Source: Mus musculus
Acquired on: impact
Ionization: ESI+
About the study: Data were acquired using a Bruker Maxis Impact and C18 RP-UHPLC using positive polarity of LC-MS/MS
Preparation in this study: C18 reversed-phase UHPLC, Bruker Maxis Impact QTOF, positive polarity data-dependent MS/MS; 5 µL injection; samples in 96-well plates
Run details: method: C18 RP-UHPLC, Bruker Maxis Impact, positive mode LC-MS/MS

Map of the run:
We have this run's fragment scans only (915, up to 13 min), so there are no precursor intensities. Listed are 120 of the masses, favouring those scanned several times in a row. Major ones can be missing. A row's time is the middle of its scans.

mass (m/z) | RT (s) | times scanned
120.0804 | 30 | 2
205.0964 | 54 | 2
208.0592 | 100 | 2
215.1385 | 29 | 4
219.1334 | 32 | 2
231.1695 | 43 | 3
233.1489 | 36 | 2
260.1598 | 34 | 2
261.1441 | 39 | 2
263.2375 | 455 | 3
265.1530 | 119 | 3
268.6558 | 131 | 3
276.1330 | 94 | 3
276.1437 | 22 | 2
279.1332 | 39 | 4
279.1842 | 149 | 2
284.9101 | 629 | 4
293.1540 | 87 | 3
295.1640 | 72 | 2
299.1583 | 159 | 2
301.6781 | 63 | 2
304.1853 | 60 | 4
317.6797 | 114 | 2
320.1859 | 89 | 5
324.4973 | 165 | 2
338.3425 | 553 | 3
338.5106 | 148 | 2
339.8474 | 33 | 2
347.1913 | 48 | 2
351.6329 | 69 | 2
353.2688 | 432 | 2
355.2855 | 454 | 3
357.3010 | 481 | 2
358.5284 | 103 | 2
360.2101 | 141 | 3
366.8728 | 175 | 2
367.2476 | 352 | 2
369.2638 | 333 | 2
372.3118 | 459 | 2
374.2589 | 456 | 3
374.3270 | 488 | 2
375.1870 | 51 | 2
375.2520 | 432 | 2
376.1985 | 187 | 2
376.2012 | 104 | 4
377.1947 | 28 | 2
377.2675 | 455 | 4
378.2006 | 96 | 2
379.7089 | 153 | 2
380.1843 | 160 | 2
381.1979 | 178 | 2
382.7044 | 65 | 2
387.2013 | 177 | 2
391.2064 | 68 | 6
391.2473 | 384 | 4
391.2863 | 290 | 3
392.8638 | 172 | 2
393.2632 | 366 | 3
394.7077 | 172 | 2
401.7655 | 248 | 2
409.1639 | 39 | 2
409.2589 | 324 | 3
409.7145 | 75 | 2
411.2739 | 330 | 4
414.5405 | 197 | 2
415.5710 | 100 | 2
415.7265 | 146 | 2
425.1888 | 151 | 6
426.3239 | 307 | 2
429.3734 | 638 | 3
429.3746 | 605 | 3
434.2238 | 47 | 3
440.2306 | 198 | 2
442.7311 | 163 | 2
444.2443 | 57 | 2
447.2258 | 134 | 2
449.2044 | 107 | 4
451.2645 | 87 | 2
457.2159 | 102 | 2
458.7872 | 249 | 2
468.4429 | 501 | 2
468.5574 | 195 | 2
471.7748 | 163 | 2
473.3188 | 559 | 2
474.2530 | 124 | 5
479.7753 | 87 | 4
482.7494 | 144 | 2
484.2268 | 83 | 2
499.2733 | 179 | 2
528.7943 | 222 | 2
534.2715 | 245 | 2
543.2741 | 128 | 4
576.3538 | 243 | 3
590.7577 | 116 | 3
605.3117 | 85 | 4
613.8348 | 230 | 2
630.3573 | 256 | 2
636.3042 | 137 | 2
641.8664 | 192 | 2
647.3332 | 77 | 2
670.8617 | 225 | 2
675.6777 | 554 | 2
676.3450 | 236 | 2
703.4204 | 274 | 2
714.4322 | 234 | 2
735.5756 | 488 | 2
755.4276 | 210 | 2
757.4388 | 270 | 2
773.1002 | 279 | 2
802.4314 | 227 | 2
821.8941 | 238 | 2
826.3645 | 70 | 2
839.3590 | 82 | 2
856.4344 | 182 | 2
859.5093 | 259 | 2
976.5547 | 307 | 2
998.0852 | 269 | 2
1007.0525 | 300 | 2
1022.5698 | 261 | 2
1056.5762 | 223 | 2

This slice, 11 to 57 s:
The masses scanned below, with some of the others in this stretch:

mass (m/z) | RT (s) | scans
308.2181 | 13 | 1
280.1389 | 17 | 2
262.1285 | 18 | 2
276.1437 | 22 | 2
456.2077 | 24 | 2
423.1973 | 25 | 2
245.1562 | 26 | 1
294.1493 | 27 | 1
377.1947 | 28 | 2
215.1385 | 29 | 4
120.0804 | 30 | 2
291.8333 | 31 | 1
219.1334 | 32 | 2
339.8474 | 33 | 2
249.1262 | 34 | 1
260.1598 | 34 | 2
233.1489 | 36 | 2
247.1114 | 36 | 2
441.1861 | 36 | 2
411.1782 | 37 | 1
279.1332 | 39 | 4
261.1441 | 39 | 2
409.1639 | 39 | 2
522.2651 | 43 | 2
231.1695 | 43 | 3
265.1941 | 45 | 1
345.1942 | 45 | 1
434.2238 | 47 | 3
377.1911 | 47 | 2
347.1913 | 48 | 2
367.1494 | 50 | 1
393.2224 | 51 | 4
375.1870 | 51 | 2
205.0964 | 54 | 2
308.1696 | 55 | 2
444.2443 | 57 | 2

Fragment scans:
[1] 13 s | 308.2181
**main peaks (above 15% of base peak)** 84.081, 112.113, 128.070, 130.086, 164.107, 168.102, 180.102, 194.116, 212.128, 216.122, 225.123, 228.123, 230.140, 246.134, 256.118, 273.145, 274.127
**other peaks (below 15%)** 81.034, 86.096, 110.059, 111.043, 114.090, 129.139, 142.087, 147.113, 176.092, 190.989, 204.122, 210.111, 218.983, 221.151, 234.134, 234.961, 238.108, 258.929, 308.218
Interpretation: Likely formula C13H29N3O5 ([M+H]+, ion C13H30N3O5+). A better scan would help confirm this.
Possible structures for C13H29N3O5 [M+H]+ (probability): 0.12 NCCCNCCCCNCC(=O)C(O)C(O)C(O)CO (in silico) | 0.88 not listed

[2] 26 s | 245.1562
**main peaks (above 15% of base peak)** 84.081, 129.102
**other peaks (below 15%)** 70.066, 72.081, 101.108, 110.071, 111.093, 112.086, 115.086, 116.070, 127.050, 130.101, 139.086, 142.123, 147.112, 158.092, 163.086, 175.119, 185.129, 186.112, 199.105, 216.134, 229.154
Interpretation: No confident match or formula.

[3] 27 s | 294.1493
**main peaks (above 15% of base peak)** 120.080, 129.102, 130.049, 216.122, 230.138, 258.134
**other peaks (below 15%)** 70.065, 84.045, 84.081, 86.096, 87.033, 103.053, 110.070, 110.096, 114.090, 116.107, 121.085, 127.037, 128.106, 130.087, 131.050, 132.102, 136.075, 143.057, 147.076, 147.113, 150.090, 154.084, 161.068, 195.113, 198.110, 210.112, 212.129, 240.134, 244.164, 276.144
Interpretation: Fragments with one fitting formula: 147.076 C5H11N2O3+, 84.081 C5H10N+, 84.045 C4H6NO+. Tentative formulas, best first: C11H24N3O4S+, score 0.13.

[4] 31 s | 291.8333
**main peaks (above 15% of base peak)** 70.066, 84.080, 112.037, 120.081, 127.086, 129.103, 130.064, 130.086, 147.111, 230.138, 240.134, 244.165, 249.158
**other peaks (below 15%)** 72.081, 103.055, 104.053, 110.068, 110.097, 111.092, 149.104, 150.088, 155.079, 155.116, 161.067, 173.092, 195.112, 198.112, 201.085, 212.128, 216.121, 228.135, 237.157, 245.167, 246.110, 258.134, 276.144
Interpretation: Fragments with one fitting formula: 84.080 C5H10N+, 72.081 C4H10N+, 70.066 C4H8N+. Commonly read as 84.080 (lysine or pipecolate immonium), 70.066 (proline immonium), though other structures fit.

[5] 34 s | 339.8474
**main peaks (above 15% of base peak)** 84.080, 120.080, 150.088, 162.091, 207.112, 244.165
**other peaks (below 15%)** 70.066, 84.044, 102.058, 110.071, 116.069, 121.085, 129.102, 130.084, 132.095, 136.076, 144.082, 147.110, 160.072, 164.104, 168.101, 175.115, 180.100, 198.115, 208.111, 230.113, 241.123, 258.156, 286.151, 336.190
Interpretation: Fragments with one fitting formula: 116.069 C5H10NO2+, 84.080 C5H10N+, 70.066 C4H8N+. Commonly read as 84.080 (lysine or pipecolate immonium), though other structures fit.

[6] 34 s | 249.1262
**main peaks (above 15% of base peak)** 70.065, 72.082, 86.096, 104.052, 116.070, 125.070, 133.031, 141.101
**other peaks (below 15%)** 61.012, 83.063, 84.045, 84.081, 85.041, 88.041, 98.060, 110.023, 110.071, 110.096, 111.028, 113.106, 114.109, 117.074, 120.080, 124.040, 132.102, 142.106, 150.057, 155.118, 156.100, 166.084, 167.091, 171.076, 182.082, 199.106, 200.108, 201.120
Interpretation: Assigned product ions: 133.031 C5H9O2S+, 116.070 C5H10NO2+, 104.052 C4H10NS+, 72.082 C4H10N+. Likely formula C10H20N2O3S ([M+H]+, ion C10H21N2O3S+). Class: Carboxylic acids and derivatives.

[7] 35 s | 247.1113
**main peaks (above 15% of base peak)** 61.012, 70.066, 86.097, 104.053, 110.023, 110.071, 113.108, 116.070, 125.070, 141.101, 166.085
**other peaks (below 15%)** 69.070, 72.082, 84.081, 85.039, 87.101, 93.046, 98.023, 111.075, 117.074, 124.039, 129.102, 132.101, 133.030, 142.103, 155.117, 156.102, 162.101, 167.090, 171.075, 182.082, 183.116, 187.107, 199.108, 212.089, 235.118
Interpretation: Precursor loses CH4S to 199.108. [M+H]+ of C10H18N2O3S; probably Methionylproline, CSCCC(N)C(=O)N1CCCC1C(=O)O or a near isomer. Class: Carboxylic acids and derivatives.

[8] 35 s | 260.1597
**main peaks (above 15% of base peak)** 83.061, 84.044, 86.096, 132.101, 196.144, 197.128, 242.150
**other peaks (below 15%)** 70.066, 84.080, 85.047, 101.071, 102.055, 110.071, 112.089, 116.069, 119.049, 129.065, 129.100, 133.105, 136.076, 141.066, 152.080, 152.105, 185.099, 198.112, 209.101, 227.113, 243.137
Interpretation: Precursor loses H2O to 242.150, CH2O2 + H2O to 196.144. Tentatively Gln-Leu, CC(C)CC(NC(=O)C(N)CCC(N)=O)C(=O)O or a related isomer (C11H21N3O4, [M+H]+). Class: Carboxylic acids and derivatives.

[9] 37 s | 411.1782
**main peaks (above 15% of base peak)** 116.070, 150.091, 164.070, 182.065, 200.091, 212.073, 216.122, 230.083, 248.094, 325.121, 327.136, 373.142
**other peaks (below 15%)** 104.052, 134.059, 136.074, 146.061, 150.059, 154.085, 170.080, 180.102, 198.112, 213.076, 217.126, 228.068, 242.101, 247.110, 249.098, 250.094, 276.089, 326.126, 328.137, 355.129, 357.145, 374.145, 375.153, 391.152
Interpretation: Fragments with one fitting formula: 116.070 C5H10NO2+. Tentative formulas, best first: C19H27N2O8+, score 0.65. Top candidate: [M+H]+ of C19H26N2O8.

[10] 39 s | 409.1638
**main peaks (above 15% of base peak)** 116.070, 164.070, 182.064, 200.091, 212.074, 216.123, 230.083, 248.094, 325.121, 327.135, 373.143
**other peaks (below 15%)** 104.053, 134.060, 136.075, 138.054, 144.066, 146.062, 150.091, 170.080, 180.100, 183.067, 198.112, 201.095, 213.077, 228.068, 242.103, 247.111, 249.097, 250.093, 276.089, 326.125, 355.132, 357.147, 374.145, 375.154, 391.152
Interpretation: Precursor loses H2O to 391.152, 2 H2O to 373.143, C6H10O5 to 247.111. Fragments: 373.143 C16H25N2O6S+, 325.121 C15H21N2O4S+, 248.094 C10H18NO4S+, 200.091 C9H14NO4+. Best ion formula, uncertain: C16H29N2O8S+.
Possible structures for C16H28N2O8S [M+H]+ (probability): 0.15 CSCCC(NCC(=O)C(O)C(O)C(O)CO)C(=O)N1CCCC1C(=O)O (in silico) | 0.85 not listed

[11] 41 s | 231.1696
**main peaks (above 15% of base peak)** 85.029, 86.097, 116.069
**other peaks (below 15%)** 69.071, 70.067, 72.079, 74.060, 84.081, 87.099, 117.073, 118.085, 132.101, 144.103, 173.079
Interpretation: Tentatively ValylIsoleucine, CCC(C)C(NC(=O)C(N)C(C)C)C(=O)O or a related isomer (C11H22N2O3, [M+H]+).

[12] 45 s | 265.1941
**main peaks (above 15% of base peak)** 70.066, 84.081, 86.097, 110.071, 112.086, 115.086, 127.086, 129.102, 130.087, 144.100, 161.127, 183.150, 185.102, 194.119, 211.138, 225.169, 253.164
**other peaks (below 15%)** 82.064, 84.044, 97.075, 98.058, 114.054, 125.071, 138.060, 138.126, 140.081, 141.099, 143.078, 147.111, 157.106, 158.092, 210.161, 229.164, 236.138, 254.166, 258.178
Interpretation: Fragments with one fitting formula: 86.097 C5H12N+, 84.081 C5H10N+, 70.066 C4H8N+. Commonly read as 86.097 (leucine or isoleucine immonium), 84.081 (lysine or pipecolate immonium), 70.066 (proline immonium), though other structures fit.

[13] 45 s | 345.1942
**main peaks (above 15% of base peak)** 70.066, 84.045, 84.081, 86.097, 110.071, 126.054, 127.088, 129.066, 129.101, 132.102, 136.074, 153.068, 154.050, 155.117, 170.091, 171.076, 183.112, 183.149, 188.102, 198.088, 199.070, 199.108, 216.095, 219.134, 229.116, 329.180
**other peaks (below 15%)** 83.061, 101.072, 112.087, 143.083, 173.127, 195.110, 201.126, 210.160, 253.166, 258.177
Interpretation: Fragments with one fitting formula: 127.088 C6H11N2O+, 86.097 C5H12N+, 84.081 C5H10N+, 84.045 C4H6NO+, 70.066 C4H8N+. Commonly read as 86.097 (leucine or isoleucine immonium), 84.081 (lysine or pipecolate immonium), 84.045 (glutamate or glutamine fragment), though other structures fit.

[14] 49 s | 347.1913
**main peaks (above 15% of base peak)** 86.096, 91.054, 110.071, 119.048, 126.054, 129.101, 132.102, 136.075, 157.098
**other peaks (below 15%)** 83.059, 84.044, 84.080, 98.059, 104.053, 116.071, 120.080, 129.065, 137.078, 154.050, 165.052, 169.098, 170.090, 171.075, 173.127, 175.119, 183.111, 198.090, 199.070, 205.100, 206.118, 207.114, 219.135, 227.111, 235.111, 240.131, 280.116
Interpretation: Likely formula C14H26N4O6 ([M+H]+, ion C14H27N4O6+). A better scan would help confirm this.

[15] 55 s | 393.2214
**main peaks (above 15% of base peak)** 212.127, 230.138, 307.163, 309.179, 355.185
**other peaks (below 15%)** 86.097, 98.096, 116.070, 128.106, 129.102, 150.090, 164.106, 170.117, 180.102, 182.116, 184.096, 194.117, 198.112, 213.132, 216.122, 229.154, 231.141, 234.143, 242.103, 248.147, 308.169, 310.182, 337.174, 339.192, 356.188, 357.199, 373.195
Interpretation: Fragments: 230.138 C11H20NO4+, 212.127 C11H18NO3+. Likely formula C17H32N2O8 ([M+H]+, ion C17H33N2O8+). Class: Carboxylic acids and derivatives.

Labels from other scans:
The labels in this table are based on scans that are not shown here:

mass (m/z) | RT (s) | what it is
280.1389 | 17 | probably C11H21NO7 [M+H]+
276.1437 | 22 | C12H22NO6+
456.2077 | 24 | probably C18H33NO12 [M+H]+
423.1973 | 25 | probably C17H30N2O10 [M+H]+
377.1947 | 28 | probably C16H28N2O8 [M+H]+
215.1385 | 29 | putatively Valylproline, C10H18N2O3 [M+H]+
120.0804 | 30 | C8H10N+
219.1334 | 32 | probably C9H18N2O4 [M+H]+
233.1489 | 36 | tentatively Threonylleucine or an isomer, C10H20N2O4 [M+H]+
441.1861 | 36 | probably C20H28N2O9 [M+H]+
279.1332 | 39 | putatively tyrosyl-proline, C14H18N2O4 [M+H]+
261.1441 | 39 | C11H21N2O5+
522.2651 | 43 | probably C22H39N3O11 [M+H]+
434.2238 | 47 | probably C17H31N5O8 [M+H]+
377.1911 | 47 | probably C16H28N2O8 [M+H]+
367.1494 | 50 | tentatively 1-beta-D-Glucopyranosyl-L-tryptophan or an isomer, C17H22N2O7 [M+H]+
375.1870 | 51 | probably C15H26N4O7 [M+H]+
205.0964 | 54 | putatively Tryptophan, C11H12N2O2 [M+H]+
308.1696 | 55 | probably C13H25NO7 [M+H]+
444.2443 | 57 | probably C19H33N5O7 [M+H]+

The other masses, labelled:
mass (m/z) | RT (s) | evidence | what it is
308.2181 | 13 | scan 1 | probably C13H29N3O5 [M+H]+
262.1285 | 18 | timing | probably [M+H-H2O]+ of the molecule that gives 280.1389 (C11H21NO7)
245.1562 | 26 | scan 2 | no label
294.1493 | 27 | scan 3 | no label
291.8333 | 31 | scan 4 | no label
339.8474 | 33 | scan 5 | no label
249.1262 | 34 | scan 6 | probably C10H20N2O3S [M+H]+
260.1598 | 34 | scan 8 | tentatively Gln-Leu or an isomer, C11H21N3O4 [M+H]+
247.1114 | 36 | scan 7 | likely Methionylproline or an isomer, C10H18N2O3S [M+H]+
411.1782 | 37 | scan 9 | no label
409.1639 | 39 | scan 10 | tentatively C16H29N2O8S+
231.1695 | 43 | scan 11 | tentatively ValylIsoleucine or an isomer, C11H22N2O3 [M+H]+
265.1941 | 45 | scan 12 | no label
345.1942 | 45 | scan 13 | no label
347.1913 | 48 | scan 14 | probably C14H26N4O6 [M+H]+
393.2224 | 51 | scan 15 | probably C17H32N2O8 [M+H]+

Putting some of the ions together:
- At 17 s, 2 masses probably come from one molecule, C11H21NO7: 280.1389 [M+H]+ and 262.1285 [M+H-H2O]+.